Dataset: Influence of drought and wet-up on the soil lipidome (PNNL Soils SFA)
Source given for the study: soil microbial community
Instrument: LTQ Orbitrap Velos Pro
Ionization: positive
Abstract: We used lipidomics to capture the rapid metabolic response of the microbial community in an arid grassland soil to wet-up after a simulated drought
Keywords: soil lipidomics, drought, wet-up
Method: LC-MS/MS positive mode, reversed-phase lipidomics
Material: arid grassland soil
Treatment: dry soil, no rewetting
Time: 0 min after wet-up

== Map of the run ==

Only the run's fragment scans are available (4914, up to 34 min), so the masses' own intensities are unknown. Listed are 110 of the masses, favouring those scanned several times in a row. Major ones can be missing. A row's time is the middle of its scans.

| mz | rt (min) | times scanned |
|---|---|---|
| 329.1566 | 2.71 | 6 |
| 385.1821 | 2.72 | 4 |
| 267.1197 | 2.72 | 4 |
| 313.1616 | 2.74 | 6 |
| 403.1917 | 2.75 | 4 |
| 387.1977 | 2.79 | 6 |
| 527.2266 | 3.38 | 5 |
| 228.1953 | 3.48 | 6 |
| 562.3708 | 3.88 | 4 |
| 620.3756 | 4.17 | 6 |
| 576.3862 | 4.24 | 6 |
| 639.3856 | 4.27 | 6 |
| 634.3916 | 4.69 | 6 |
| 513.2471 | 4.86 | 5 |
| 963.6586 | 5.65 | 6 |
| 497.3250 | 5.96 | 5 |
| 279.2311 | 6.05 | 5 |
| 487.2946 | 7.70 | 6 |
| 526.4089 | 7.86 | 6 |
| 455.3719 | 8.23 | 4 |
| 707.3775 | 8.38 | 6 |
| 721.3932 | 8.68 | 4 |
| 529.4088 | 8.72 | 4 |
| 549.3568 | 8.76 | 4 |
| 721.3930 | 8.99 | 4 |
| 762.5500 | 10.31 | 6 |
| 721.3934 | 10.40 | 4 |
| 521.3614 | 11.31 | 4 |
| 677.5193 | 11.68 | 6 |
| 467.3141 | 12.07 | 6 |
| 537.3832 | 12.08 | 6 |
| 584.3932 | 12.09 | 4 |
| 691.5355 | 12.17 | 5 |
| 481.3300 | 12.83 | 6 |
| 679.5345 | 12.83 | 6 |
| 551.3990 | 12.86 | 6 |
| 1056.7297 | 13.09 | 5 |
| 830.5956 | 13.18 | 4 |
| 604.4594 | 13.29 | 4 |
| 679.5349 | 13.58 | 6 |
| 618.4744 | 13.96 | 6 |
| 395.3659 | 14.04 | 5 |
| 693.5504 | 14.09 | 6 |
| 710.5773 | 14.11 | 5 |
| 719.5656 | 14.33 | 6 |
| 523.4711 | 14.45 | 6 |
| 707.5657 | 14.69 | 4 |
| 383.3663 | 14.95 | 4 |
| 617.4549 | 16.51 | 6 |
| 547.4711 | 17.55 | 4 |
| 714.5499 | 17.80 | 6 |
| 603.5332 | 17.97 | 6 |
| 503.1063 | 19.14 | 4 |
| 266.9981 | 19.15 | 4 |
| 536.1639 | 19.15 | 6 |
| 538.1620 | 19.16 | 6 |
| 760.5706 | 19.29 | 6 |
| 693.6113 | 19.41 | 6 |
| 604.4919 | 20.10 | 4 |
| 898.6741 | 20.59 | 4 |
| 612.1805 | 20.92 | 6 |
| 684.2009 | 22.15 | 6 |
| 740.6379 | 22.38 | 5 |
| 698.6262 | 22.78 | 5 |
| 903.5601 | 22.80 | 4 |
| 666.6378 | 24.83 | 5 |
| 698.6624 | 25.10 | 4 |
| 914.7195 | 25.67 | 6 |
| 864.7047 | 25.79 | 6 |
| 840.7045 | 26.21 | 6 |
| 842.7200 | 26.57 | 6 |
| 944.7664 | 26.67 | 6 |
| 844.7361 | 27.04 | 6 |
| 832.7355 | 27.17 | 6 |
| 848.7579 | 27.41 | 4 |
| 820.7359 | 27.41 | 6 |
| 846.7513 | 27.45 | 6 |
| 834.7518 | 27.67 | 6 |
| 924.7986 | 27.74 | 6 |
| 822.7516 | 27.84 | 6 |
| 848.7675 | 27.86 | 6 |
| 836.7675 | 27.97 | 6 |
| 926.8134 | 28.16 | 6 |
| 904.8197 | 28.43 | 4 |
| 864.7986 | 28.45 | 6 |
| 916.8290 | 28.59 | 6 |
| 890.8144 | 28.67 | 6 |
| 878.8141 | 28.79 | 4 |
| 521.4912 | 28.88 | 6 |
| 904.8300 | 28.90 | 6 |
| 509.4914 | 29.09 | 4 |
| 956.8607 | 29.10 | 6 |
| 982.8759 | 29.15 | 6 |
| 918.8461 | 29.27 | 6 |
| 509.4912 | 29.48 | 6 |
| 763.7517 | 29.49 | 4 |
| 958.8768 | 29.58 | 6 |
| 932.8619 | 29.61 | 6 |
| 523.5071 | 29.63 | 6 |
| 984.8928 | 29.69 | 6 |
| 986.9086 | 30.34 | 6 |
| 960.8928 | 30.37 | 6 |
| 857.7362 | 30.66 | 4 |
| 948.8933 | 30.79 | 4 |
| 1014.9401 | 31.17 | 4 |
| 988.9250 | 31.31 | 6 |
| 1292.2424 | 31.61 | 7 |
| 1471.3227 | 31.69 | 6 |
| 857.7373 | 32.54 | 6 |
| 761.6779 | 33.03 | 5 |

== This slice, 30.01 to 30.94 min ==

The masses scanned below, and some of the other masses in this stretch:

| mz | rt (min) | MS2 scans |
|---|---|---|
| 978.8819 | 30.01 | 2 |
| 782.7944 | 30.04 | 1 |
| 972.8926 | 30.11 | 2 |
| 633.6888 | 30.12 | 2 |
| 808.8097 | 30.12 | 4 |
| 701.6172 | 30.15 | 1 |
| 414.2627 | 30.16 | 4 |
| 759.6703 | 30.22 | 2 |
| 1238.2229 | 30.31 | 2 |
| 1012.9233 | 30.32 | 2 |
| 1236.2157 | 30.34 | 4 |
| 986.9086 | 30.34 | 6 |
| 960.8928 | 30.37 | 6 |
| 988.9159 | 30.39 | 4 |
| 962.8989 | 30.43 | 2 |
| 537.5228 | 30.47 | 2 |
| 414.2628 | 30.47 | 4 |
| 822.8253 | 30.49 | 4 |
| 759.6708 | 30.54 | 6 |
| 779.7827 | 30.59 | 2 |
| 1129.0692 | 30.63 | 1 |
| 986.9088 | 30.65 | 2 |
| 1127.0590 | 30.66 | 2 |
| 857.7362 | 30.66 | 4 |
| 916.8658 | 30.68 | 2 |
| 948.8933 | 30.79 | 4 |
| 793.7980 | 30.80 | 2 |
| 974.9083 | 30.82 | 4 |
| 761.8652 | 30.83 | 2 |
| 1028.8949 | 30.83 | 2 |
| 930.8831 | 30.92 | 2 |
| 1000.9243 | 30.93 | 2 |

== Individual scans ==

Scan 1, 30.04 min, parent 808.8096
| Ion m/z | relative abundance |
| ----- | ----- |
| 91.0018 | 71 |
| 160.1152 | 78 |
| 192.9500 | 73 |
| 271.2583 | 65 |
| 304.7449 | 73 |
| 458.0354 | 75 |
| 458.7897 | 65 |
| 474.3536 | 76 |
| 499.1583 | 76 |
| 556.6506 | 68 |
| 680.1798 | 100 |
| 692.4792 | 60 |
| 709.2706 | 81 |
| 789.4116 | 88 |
Tentative composition C52H106NO4+. This scan alone may not settle the call.

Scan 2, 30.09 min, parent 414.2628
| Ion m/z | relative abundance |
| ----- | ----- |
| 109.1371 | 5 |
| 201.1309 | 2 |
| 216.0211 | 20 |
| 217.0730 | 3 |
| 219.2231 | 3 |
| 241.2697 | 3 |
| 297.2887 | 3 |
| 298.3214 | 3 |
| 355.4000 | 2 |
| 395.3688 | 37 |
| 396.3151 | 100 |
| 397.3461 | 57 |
The ion is C25H36NO4+. This scan alone may not settle the call. Some main peaks are unassigned, so the spectrum may be mixed.

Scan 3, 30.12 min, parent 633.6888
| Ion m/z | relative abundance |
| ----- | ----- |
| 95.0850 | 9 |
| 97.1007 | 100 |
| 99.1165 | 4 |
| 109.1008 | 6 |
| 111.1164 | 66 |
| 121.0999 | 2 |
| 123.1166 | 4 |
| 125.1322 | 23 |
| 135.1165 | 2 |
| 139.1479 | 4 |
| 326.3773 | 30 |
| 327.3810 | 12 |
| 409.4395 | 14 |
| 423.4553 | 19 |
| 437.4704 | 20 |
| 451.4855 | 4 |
Likely formula C44H88O ([M+H]+, ion C44H89O+). (p = 0.86).
Annotated peaks: 95.0850 = C7H11+; 97.1007 = C7H13+; 109.1008 = C8H13+; 111.1164 = C8H15+; 125.1322 = C9H17+; 139.1479 = C10H19+; 409.4395 = C28H57O+; 423.4553 = C29H59O+; 437.4704 = C30H61O+; 451.4855 = C31H63O+
Chance of each structure for C44H88O [M+H]+: 2-dotetracontyloxirane, CCCCCCCCCCCCCCCCCCCCCCCCCCCCCCCCCCCCCCCCCCC1CO1, p=4%; tetratetracontan-22-one, CCCCCCCCCCCCCCCCCCCCCCC(=O)CCCCCCCCCCCCCCCCCCCCC, p=4%; something else, p=92%

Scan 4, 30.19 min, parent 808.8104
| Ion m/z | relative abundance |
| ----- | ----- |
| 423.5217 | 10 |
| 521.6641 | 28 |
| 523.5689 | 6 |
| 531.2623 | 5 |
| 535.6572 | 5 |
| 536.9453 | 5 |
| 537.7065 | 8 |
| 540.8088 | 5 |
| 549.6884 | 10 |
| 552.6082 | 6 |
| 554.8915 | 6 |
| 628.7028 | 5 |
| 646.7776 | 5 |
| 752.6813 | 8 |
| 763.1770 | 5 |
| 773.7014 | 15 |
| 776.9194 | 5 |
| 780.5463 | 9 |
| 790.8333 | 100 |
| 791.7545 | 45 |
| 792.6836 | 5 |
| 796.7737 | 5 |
Tentative composition C52H106NO4+. This scan alone may not settle the call.

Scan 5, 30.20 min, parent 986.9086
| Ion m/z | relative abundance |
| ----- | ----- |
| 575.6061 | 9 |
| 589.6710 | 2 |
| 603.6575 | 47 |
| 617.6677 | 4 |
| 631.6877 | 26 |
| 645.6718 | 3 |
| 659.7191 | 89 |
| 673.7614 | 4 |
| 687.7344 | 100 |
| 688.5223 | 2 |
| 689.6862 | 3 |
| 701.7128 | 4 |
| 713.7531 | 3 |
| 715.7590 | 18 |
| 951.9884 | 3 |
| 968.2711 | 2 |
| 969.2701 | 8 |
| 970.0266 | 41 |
The ion is C63H120NO6+. This scan alone may not settle the call.

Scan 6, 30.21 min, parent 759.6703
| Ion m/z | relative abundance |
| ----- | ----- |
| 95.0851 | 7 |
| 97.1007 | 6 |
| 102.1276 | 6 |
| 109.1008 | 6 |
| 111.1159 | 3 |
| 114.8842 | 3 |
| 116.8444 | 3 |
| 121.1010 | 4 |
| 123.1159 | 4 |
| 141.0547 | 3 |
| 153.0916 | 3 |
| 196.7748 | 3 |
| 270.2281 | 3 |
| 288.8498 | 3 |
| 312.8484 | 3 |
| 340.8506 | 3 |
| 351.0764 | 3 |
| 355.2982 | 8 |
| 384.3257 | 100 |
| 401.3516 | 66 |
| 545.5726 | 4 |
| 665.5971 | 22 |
Fragments with one fitting formula: 109.1008 C8H13+, 102.1276 C6H16N+, 97.1007 C7H13+, 95.0851 C7H11+.

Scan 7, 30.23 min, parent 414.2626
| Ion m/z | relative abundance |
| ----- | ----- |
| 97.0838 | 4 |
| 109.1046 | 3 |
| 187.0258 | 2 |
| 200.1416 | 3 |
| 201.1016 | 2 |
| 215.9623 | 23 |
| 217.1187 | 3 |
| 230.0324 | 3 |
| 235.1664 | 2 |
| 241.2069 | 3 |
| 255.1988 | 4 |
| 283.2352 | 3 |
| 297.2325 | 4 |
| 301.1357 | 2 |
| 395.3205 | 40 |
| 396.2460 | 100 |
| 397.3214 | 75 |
Tentative composition C25H36NO4+. This scan alone may not settle the call.

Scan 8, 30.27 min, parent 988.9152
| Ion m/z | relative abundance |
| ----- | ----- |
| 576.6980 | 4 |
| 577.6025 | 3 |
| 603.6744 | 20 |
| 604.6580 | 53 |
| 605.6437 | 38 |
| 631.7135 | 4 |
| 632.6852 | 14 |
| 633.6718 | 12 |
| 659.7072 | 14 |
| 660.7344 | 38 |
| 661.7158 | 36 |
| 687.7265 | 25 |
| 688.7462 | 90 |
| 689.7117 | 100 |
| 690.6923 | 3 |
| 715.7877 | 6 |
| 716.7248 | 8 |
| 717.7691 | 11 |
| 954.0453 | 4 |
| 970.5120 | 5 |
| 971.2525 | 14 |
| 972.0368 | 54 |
The ion is C63H120NO6+. (p = 0.97) Class: Glycerolipids. What was isolated is the M+2 isotope of that ion.

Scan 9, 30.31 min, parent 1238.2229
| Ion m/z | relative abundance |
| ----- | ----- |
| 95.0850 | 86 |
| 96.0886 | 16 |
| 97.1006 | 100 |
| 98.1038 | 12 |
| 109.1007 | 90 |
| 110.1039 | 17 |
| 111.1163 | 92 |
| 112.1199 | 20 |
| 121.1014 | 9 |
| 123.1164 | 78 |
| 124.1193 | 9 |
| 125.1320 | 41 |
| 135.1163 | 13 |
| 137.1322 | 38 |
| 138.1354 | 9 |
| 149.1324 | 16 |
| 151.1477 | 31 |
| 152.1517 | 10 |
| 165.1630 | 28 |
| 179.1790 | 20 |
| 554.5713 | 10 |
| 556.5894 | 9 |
Fragments with one fitting formula: 165.1630 C12H21+, 151.1477 C11H19+, 149.1324 C11H17+, 137.1322 C10H17+, 135.1163 C10H15+, 125.1320 C9H17+, 123.1164 C9H15+, 121.1014 C9H13+, 111.1163 C8H15+, 109.1007 C8H13+, 97.1006 C7H13+, 95.0850 C7H11+.

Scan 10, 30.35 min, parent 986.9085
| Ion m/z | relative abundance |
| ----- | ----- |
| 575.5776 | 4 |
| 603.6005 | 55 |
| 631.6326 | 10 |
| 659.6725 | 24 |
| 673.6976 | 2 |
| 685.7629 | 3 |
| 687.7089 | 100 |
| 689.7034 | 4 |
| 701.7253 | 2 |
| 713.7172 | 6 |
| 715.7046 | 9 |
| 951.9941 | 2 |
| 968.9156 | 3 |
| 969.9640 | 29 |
The ion is C63H120NO6+. This scan alone may not settle the call.

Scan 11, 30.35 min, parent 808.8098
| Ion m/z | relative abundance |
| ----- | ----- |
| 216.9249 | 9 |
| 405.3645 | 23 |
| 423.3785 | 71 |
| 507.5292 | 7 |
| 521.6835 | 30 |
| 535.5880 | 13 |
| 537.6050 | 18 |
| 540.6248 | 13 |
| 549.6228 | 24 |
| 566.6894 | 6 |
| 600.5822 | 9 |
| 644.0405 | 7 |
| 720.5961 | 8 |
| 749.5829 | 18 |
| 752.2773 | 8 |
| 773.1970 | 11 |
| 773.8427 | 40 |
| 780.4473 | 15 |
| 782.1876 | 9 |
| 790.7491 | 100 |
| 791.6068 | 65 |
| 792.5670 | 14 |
Tentative composition C52H106NO4+. This scan alone may not settle the call.

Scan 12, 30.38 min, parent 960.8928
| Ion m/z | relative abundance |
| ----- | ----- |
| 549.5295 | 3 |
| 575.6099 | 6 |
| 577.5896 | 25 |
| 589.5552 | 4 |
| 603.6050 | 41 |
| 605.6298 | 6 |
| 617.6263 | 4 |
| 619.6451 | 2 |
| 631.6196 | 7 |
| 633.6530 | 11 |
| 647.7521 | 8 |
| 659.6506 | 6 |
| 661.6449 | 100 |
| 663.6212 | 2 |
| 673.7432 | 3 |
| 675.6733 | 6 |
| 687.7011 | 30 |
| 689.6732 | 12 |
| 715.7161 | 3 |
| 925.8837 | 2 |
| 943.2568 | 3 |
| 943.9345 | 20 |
Likely formula C61H114O6 ([M+NH4]+, ion C61H118NO6+). (p = 0.77). Class: Glycerolipids.
Annotated peaks: 575.6099 = C40H79O+; 577.5896 = C39H77O2+; 589.5552 = C39H73O3+; 603.6050 = C41H79O2+; 633.6530 = C43H85O2+; 661.6449 = C44H85O3+; 687.7011 = C47H91O2+

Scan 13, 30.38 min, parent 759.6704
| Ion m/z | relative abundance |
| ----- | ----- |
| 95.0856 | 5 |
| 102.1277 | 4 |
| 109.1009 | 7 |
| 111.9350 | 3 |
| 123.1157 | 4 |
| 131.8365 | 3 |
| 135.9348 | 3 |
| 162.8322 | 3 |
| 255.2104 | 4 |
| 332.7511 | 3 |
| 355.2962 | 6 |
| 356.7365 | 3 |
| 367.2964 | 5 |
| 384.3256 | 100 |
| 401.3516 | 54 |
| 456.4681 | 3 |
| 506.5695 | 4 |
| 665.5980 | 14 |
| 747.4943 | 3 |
Fragments with one fitting formula: 109.1009 C8H13+. Tentative formulas, best first: C44H92N2O5P+ 0.17.

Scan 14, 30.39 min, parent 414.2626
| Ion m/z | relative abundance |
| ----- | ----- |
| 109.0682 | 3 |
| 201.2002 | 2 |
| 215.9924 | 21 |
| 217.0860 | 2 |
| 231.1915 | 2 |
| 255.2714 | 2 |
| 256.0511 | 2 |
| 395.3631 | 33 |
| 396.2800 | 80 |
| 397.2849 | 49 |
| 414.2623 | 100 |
The ion is C25H36NO4+. This scan alone may not settle the call. Some main peaks are unassigned, so the spectrum may be mixed.

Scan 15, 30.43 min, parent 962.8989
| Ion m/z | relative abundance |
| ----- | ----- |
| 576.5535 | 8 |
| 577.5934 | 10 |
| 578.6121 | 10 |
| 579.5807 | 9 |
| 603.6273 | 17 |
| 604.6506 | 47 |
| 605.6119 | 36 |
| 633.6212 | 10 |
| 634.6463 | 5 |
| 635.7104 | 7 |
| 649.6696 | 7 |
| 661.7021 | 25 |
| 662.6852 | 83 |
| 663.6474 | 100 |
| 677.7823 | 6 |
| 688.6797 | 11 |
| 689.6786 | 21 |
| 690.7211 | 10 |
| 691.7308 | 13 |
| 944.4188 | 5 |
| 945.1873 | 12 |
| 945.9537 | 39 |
Tentative composition C61H118NO6+. What was isolated is the M+2 isotope of that ion. (p = 0.71)

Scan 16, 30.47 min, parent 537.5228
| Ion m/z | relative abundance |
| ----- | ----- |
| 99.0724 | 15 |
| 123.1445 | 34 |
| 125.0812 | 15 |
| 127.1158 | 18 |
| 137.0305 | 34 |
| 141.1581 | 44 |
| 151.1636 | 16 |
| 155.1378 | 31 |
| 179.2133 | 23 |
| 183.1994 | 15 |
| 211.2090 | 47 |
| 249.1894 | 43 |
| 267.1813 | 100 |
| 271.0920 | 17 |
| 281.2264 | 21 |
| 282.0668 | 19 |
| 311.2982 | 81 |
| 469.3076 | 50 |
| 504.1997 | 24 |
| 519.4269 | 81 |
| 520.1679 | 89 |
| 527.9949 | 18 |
Fragments with one fitting formula: 125.0812 C5H9N4+.

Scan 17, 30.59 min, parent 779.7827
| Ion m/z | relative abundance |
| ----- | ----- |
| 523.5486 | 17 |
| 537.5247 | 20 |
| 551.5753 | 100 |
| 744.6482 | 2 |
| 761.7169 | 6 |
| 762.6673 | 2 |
Tentative composition C51H103O4+. (p = 0.71). Class: Glycerolipids.
Annotated peaks: 537.5247 = C35H69O3+; 551.5753 = C37H75O2+

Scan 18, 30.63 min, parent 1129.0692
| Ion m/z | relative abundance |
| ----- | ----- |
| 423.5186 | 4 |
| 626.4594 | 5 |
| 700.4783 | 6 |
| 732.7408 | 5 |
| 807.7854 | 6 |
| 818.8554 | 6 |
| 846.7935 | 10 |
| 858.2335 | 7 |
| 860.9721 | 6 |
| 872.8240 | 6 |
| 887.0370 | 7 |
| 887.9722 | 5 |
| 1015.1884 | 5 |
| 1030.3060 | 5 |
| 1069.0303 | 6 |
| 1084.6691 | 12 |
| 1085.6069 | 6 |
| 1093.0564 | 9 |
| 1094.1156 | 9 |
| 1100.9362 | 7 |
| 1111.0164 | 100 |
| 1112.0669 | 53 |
Tentative composition C73H140NO6+. What was isolated is the M+2 isotope of that ion.

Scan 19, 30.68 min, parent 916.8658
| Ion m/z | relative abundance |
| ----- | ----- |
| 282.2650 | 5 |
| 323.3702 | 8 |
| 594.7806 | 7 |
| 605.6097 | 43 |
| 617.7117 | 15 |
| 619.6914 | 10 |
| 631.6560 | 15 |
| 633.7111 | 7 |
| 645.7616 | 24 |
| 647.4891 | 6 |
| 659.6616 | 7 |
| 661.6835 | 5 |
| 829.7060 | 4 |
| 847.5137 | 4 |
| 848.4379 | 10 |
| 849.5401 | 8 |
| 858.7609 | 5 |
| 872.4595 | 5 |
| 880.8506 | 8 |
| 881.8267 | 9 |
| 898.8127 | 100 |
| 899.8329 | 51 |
Tentative composition C59H114NO5+. This scan alone may not settle the call.

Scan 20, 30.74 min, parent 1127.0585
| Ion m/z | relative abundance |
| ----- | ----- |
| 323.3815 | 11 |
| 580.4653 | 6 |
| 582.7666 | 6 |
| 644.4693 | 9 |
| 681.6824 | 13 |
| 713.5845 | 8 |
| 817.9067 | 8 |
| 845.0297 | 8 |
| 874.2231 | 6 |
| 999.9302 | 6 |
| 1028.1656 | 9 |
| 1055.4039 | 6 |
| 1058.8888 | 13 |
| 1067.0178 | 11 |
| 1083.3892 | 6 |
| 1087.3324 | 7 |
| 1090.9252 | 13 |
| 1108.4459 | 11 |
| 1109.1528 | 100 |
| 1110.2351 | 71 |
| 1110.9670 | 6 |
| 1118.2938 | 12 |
Tentative composition C73H140NO6+. This scan alone may not settle the call.

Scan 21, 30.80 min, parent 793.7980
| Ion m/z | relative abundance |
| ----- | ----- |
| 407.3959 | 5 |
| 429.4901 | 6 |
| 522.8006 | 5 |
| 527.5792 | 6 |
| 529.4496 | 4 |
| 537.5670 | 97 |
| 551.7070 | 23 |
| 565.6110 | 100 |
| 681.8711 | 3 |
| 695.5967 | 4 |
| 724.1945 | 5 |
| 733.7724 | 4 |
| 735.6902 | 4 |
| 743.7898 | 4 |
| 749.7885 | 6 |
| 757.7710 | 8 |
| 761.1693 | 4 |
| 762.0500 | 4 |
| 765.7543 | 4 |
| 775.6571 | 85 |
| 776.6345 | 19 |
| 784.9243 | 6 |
Tentative composition C52H105O4+. This scan alone may not settle the call.

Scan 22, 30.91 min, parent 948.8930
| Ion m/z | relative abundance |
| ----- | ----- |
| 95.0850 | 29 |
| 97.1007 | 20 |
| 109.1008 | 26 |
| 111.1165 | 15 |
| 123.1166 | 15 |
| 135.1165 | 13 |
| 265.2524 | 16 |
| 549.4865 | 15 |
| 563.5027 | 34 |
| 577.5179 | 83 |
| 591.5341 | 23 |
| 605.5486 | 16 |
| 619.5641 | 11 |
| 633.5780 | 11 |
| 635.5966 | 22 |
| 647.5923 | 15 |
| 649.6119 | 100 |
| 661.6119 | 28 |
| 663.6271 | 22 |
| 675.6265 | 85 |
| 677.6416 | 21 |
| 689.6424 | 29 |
[M+NH4]+ of TG 57:1, C60H114O6 (rule-based lipid annotation).
Annotated peaks: 95.0850 = C7H11+; 97.1007 = C7H13+; 109.1008 = C8H13+; 111.1165 = C8H15+; 123.1166 = C9H15+; 135.1165 = C10H15+; 265.2524 = C18H33O+; 549.4865 = C35H65O4+; 563.5027 = C36H67O4+; 577.5179 = C37H69O4+; 591.5341 = C38H71O4+; 605.5486 = C39H73O4+; 619.5641 = C40H75O4+; 633.5780 = C41H77O4+; 635.5966 = C41H79O4+; 647.5923 = C42H79O4+; 649.6119 = C42H81O4+; 661.6119 = C43H81O4+; 663.6271 = C43H83O4+; 675.6265 = C44H83O4+; 677.6416 = C44H85O4+; 689.6424 = C45H85O4+

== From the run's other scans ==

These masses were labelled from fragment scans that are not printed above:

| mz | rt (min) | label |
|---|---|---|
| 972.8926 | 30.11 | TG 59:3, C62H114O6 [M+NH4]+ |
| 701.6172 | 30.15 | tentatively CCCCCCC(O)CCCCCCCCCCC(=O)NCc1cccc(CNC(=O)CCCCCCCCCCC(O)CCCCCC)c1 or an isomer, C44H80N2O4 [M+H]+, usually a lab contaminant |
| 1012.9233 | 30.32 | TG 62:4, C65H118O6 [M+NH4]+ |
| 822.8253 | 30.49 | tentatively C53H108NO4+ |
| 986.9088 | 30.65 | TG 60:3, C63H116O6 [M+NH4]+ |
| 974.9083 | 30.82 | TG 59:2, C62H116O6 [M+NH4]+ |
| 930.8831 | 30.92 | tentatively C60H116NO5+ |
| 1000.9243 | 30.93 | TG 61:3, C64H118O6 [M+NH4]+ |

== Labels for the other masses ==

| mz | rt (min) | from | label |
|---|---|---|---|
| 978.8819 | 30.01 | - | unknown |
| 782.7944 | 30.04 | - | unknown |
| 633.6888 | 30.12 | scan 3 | probably C44H88O [M+H]+ |
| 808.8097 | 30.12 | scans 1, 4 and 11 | tentatively C52H106NO4+ |
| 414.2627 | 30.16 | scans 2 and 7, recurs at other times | probably C25H36NO4+ (the spectrum may be mixed) (perhaps background, or a peak's tail) |
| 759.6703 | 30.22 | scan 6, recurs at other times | unknown (perhaps background, or a peak's tail) |
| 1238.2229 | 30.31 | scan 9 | unknown |
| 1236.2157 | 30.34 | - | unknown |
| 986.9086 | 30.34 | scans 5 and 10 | probably C63H120NO6+ |
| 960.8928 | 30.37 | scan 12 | probably C61H114O6 [M+NH4]+ |
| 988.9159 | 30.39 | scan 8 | perhaps an isotope peak of C63H120NO6+ |
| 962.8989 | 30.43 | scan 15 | perhaps an isotope peak of C61H118NO6+ |
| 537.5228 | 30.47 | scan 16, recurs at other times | unknown (perhaps background, or a peak's tail) |
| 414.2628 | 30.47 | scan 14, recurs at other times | probably C25H36NO4+ (the spectrum may be mixed) (perhaps background, or a peak's tail) |
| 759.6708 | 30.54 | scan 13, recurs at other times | unknown (perhaps background, or a peak's tail) |
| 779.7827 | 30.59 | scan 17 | tentatively C51H103O4+ |
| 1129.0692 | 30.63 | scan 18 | perhaps an isotope peak of C73H140NO6+ |
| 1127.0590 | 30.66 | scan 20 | tentatively C73H140NO6+ |
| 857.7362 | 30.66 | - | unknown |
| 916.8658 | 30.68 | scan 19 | tentatively C59H114NO5+ |
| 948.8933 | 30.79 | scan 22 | TG 57:1, C60H114O6 [M+NH4]+ |
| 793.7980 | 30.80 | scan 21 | tentatively C52H105O4+ |
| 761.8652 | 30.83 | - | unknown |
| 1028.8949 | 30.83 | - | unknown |